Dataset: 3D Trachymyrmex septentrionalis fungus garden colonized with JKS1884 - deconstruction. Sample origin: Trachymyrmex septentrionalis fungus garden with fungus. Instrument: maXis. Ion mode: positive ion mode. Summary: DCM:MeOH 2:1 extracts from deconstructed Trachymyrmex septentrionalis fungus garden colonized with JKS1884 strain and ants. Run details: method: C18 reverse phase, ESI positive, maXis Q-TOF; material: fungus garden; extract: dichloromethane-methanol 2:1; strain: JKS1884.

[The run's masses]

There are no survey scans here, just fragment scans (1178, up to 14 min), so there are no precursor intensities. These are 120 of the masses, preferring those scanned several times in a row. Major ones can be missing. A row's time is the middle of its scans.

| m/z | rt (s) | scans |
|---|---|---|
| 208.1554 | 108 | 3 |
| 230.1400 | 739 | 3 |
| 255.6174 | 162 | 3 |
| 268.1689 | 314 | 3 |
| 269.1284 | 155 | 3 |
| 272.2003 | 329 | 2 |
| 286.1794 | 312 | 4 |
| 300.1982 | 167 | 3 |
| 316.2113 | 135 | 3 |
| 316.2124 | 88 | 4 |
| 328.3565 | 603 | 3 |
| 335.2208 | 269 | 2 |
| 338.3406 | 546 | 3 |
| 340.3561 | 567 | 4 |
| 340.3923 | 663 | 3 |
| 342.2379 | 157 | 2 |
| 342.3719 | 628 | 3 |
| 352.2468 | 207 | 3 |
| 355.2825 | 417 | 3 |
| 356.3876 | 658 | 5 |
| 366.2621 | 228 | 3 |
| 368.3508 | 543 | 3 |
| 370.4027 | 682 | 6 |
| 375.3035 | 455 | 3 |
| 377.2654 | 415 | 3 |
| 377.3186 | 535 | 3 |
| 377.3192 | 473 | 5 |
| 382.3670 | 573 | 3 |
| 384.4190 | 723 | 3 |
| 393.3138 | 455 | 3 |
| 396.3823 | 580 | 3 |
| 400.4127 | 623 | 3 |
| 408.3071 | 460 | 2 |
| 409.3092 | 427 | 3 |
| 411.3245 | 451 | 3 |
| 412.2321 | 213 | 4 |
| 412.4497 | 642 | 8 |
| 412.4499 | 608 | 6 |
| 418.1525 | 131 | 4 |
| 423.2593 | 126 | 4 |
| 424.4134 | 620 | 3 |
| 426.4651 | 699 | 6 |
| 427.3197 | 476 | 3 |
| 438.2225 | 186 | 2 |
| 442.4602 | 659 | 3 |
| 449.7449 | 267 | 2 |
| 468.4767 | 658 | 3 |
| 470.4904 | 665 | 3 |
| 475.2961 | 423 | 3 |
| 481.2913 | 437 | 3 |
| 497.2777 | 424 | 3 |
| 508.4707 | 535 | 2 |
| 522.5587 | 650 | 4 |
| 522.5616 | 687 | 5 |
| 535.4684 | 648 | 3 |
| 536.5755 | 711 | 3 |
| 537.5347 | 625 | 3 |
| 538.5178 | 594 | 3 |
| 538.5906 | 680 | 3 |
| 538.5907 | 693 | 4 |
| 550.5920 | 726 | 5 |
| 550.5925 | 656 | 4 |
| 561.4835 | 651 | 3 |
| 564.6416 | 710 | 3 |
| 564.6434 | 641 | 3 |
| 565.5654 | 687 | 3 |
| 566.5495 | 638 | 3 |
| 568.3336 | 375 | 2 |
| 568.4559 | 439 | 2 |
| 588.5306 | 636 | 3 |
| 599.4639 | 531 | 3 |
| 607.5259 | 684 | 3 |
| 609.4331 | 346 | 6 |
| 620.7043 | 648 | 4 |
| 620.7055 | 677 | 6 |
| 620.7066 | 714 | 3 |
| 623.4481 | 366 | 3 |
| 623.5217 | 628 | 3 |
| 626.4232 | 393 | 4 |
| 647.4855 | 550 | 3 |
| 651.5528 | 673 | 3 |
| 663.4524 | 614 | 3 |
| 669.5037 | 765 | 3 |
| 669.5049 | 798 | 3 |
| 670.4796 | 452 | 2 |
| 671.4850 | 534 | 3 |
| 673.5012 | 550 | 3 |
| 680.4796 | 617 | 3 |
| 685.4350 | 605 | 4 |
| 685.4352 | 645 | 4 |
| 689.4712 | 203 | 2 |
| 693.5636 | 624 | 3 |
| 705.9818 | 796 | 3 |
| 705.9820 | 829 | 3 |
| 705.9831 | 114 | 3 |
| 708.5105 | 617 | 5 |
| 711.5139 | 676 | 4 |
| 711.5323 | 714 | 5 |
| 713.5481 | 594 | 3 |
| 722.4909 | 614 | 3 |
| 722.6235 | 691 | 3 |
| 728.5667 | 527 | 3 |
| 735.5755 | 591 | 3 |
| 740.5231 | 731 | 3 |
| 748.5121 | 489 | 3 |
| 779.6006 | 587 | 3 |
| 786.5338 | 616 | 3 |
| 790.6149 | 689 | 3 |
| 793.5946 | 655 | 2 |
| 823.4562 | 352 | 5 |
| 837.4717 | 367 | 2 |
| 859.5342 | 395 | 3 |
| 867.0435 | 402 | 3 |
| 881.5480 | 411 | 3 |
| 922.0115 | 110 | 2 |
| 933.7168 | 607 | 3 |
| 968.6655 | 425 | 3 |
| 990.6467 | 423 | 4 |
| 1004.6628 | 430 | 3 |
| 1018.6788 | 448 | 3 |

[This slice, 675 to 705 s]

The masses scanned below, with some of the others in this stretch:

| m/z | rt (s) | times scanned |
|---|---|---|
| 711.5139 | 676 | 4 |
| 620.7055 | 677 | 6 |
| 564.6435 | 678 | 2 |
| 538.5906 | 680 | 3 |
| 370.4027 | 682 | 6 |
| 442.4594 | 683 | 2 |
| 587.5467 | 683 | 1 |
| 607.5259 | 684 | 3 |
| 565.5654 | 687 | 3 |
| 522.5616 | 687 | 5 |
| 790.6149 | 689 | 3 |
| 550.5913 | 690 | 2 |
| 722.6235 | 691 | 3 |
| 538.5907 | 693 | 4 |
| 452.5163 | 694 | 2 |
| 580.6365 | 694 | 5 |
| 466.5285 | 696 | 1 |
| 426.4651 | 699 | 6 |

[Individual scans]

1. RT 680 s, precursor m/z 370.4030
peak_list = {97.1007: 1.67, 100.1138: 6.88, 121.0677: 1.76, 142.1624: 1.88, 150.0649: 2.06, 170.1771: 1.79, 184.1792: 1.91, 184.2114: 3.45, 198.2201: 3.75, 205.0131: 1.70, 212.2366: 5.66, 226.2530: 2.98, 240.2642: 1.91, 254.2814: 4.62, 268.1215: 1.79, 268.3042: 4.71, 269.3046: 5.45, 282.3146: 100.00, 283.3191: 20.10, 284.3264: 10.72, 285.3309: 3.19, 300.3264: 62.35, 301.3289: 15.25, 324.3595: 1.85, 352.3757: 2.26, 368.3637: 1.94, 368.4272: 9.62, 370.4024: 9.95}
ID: Tentative composition C24H52NO+. This scan alone may not settle the call.
Peak formulas, by exact mass: 212.2366 = C14H30N+ | 282.3146 = C19H40N+ (loss of C5H12O) | 300.3264 = C19H42NO+ (loss of C5H10) | 370.4024 = precursor

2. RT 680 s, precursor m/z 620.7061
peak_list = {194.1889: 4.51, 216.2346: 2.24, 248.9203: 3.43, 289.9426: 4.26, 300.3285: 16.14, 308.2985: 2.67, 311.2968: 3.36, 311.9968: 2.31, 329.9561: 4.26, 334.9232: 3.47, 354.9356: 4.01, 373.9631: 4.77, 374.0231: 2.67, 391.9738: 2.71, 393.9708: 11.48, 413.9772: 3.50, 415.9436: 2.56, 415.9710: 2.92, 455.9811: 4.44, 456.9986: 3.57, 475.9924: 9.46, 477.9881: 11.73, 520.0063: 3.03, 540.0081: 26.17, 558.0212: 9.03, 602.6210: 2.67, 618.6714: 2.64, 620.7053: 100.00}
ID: Likely inorganic or metal-containing ion. This scan alone may not settle the call.

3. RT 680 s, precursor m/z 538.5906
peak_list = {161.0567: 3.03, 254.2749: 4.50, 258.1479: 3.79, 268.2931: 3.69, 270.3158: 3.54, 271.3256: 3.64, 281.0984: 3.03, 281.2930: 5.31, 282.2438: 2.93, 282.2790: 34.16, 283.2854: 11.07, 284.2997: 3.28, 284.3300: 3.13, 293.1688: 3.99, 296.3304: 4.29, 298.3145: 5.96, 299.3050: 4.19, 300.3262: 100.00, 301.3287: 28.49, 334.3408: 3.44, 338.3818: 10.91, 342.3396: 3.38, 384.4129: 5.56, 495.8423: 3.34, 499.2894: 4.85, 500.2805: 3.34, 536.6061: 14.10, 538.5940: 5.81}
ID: Tentative composition C36H76NO+.
Peak formulas, by exact mass: 296.3304 = C20H42N+ | 300.3262 = C19H42NO+ | 538.5940 = precursor

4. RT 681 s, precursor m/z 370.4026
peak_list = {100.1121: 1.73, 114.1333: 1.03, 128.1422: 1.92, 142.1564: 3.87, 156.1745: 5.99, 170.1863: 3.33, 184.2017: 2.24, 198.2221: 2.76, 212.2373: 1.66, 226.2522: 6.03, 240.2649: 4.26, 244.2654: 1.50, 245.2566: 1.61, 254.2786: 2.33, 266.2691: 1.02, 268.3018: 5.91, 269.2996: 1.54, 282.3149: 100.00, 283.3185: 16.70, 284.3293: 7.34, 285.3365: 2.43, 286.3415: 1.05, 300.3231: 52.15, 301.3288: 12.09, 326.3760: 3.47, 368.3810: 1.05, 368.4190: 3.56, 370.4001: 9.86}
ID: Tentative composition C24H52NO+. This scan alone may not settle the call.
Peak formulas, by exact mass: 156.1745 = C10H22N+ | 226.2522 = C15H32N+ | 282.3149 = C19H40N+ (loss of C5H12O) | 370.4001 = precursor

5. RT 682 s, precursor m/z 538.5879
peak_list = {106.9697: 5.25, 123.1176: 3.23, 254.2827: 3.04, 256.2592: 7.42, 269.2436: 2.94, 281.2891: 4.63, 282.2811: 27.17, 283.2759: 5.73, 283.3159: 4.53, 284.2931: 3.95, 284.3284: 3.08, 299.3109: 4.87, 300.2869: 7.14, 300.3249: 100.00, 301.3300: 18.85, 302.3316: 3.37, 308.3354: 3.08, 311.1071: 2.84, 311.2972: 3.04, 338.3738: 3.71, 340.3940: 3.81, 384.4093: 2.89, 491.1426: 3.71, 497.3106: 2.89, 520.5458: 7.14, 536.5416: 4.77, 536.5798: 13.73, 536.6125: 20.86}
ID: Ion formula C36H76NO+; adduct and structure open.
Peak formulas, by exact mass: 300.3249 = C19H42NO+

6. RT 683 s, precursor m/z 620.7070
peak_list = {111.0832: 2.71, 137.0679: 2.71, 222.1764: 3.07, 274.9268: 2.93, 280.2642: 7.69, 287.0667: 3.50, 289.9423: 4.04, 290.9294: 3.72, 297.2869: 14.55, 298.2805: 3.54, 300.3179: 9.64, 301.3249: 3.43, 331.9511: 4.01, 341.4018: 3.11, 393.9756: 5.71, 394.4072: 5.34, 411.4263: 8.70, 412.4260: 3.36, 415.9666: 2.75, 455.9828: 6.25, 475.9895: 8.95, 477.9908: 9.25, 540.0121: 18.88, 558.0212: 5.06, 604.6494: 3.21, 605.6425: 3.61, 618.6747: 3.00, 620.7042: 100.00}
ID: Likely inorganic or metal-containing ion. This scan alone may not settle the call.

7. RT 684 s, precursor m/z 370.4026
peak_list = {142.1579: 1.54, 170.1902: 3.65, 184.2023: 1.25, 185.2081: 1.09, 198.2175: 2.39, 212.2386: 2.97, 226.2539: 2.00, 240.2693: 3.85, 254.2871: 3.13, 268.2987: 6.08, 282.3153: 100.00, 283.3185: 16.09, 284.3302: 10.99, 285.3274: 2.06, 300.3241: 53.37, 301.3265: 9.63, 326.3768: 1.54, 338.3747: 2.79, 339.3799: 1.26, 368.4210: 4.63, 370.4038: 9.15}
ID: Tentative composition C24H52NO+. This scan alone may not settle the call.
Peak formulas, by exact mass: 268.2987 = C18H38N+ | 282.3153 = C19H40N+ (loss of C5H12O) | 284.3302 = C19H42N+ (loss of C5H10O) | 370.4038 = precursor

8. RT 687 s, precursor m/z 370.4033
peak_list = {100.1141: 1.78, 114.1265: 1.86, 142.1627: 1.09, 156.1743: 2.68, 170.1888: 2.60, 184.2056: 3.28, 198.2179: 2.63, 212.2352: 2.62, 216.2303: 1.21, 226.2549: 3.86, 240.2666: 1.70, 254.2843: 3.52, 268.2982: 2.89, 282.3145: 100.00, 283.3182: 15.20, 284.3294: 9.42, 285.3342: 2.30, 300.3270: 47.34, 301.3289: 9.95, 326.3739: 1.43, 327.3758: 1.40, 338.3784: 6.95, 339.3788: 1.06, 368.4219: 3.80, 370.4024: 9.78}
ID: Tentative composition C24H52NO+. This scan alone may not settle the call.
Peak formulas, by exact mass: 282.3145 = C19H40N+ (loss of C5H12O) | 300.3270 = C19H42NO+ (loss of C5H10) | 338.3784 = C23H48N+ (loss of CH4O) | 370.4024 = precursor

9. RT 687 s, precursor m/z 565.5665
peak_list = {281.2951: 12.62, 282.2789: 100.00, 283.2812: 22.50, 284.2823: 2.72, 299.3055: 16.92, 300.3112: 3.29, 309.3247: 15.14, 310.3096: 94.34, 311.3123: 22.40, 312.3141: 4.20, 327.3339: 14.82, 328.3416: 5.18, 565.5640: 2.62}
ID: [M+H]+ of C36H72N2O2; probably N-[2-(hexadecanoylamino)ethyl]octadecanamide, CCCCCCCCCCCCCCCCCC(=O)NCCNC(=O)CCCCCCCCCCCCCCC or a near isomer. Class: Fatty Acyls.
Peak formulas, by exact mass: 281.2951 = C18H37N2+ | 282.2789 = C18H36NO+ | 299.3055 = C18H39N2O+ | 310.3096 = C20H40NO+ | 565.5640 = precursor

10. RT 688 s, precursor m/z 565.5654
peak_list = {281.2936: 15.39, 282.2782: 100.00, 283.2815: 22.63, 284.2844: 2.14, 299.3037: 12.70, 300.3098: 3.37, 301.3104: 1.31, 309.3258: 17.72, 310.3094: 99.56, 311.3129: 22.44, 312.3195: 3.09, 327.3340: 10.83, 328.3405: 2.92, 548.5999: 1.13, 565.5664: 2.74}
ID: [M+H]+ of C36H72N2O2; probably N-[2-(hexadecanoylamino)ethyl]octadecanamide, CCCCCCCCCCCCCCCCCC(=O)NCCNC(=O)CCCCCCCCCCCCCCC or a near isomer. Class: Fatty Acyls.
Peak formulas, by exact mass: 281.2936 = C18H37N2+ | 282.2782 = C18H36NO+ | 309.3258 = C20H41N2+ | 310.3094 = C20H40NO+ | 565.5664 = precursor

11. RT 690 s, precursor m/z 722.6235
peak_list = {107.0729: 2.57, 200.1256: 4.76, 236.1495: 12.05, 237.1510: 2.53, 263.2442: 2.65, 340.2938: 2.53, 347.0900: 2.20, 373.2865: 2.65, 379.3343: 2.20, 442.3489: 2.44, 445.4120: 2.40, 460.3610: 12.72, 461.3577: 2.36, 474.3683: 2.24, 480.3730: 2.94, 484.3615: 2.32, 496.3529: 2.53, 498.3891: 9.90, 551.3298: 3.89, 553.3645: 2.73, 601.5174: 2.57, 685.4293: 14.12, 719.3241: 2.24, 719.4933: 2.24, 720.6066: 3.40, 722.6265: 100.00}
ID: Tentative composition C42H85NNaO6+. This ion alone may not settle the call.
Peak formulas, by exact mass: 107.0729 = C7H9N+• | 200.1256 = C8H19NNaO3+ | 236.1495 = C10H22NO5+ | 442.3489 = C23H49NNaO5+ | 460.3610 = C25H50NO6+ | 484.3615 = C25H51NNaO6+ | 722.6265 = precursor

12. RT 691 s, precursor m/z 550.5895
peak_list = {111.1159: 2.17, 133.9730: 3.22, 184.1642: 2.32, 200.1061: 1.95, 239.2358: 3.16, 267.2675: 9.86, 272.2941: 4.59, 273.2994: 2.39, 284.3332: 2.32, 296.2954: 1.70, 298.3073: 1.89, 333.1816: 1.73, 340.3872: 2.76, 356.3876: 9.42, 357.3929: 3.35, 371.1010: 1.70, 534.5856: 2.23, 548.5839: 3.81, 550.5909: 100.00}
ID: Tentative composition C37H76NO+. This scan alone may not settle the call.
Peak formulas, by exact mass: 111.1159 = C8H15+ | 239.2358 = C16H31O+ | 267.2675 = C18H35O+ | 272.2941 = C17H38NO+ | 296.2954 = C19H38NO+ | 356.3876 = C23H50NO+ | 550.5909 = precursor

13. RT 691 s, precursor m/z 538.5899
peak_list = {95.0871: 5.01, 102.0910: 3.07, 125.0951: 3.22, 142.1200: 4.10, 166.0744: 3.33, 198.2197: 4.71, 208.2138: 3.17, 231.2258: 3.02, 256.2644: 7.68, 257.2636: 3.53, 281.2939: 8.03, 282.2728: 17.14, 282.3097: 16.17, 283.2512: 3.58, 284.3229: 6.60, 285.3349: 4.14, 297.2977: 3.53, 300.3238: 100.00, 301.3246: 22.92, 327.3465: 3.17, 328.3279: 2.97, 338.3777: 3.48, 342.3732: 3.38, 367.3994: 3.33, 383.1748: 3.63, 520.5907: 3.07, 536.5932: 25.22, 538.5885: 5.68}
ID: Tentative composition C36H76NO+. This scan alone may not settle the call.

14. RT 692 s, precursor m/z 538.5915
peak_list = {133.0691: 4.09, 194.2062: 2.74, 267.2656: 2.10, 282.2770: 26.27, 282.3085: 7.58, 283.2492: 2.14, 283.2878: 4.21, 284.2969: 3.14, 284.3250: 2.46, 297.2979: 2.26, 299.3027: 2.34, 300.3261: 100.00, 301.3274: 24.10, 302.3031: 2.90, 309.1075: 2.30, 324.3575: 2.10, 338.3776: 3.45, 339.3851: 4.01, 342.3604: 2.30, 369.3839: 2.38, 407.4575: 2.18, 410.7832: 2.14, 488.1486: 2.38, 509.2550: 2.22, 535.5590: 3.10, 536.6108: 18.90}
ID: Tentative composition C36H76NO+.
Peak formulas, by exact mass: 300.3261 = C19H42NO+

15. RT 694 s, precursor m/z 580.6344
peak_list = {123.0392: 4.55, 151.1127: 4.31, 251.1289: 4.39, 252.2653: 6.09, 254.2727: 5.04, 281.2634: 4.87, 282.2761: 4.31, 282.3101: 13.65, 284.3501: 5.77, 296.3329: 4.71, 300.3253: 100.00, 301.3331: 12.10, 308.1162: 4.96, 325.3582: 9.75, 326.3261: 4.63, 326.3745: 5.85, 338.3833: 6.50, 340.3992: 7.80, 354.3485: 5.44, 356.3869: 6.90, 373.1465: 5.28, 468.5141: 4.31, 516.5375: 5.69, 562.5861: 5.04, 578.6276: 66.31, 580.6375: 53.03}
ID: Tentative composition C39H82NO+. This scan alone may not settle the call.
Peak formulas, by exact mass: 300.3253 = C19H42NO+ | 356.3869 = C23H50NO+ | 468.5141 = C31H66NO+ | 580.6375 = precursor

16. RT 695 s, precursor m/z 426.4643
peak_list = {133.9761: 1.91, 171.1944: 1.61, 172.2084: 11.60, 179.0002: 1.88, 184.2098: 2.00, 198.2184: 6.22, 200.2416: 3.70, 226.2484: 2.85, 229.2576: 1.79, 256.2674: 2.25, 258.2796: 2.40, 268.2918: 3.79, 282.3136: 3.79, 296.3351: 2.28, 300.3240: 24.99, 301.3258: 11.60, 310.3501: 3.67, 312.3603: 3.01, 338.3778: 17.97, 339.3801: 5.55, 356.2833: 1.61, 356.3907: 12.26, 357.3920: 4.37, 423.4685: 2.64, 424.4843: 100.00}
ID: Tentative composition C28H60NO+. This scan alone may not settle the call. Some main peaks are unassigned, so the spectrum may be mixed.

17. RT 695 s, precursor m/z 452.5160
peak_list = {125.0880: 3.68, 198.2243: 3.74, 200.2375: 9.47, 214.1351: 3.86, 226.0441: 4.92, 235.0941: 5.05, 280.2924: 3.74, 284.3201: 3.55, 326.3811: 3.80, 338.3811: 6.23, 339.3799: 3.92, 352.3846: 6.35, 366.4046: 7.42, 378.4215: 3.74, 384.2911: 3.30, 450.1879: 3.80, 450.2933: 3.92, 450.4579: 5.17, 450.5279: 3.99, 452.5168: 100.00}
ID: Tentative composition C31H66N+. This scan alone may not settle the call.

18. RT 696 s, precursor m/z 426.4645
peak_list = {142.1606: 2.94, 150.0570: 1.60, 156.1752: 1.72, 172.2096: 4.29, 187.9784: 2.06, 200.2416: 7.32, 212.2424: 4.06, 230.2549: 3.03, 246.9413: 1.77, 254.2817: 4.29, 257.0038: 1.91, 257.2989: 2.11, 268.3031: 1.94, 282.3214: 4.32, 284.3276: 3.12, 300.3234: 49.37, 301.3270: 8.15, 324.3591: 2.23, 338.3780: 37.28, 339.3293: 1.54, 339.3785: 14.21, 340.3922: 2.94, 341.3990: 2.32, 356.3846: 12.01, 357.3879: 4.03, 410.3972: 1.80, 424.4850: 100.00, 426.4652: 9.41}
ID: Tentative composition C28H60NO+. This scan alone may not settle the call.

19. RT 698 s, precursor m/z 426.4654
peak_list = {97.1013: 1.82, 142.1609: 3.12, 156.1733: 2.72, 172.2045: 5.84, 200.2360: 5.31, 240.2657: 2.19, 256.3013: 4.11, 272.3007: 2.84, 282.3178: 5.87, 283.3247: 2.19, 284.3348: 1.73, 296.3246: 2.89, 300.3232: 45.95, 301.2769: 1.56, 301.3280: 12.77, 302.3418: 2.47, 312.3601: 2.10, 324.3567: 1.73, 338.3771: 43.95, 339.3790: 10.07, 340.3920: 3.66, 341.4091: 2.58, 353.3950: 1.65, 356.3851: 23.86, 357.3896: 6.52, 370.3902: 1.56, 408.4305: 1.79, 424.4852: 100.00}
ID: Tentative composition C28H60NO+. This scan alone may not settle the call. Some main peaks are unassigned, so the spectrum may be mixed.

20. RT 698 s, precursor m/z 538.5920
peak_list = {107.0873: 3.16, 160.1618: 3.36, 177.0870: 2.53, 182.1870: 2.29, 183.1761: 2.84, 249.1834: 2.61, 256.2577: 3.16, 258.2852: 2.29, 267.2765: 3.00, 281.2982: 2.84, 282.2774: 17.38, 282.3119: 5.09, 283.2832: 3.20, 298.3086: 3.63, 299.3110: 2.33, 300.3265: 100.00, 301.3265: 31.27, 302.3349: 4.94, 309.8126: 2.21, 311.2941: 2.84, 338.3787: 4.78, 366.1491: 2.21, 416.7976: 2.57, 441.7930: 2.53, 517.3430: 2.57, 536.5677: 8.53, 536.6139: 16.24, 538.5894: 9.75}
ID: Ion formula C36H76NO+; adduct and structure open.
Peak formulas, by exact mass: 300.3265 = C19H42NO+ | 338.3787 = C23H48N+ | 538.5894 = precursor

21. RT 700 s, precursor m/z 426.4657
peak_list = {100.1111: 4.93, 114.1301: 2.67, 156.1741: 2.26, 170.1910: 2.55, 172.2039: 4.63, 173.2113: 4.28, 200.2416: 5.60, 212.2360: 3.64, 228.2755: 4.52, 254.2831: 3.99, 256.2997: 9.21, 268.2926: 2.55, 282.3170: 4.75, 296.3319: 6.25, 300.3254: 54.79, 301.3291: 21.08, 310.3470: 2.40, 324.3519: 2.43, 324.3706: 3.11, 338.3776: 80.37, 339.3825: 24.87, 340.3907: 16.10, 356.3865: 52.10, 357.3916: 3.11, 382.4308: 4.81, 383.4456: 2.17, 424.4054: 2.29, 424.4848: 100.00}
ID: Ion formula C28H60NO+; adduct and structure open. This scan alone may not settle the call.

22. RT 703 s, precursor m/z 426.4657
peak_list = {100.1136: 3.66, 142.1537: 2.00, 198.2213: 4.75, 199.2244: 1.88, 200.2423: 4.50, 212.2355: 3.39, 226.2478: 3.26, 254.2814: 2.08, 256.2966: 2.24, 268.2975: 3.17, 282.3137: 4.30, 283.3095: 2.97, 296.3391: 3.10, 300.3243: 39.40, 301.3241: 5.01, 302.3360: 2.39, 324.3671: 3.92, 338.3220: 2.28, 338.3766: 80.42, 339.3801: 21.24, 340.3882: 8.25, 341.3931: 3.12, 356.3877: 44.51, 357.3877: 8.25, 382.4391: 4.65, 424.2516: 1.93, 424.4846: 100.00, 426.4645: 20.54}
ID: Ion formula C28H60NO+; adduct and structure open. This scan alone may not settle the call.

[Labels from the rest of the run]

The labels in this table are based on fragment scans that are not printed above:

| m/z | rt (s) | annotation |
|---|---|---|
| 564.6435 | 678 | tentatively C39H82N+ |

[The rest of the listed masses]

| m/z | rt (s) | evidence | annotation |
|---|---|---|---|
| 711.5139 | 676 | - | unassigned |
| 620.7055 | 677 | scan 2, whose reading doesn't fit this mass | unassigned |
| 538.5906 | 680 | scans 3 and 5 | tentatively C36H76NO+ |
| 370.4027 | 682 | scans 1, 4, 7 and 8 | tentatively C24H52NO+ |
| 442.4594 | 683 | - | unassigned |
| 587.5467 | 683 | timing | probably [M+Na]+ of the molecule that gives 565.5654 (likely N-[2-(hexadecanoylamino)ethyl]octadecanamide or an isomer), usually a lab contaminant |
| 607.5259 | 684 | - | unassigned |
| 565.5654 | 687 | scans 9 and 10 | likely N-[2-(hexadecanoylamino)ethyl]octadecanamide or an isomer, C36H72N2O2 [M+H]+, usually a lab contaminant |
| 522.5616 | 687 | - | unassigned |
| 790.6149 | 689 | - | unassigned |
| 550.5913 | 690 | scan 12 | tentatively C37H76NO+ |
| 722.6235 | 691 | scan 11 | tentatively C42H85NNaO6+ |
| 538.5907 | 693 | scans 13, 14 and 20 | tentatively C36H76NO+ |
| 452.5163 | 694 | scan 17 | tentatively C31H66N+ |
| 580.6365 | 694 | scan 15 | tentatively C39H82NO+ |
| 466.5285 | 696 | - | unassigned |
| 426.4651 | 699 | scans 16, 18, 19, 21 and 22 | tentatively C28H60NO+ (the spectrum may be mixed) |

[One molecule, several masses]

- At 687 s, 2 masses probably come from one molecule, likely N-[2-(hexadecanoylamino)ethyl]octadecanamide or an isomer (C36H72N2O2), usually a lab contaminant: 565.5654 [M+H]+ and 587.5467 [M+Na]+.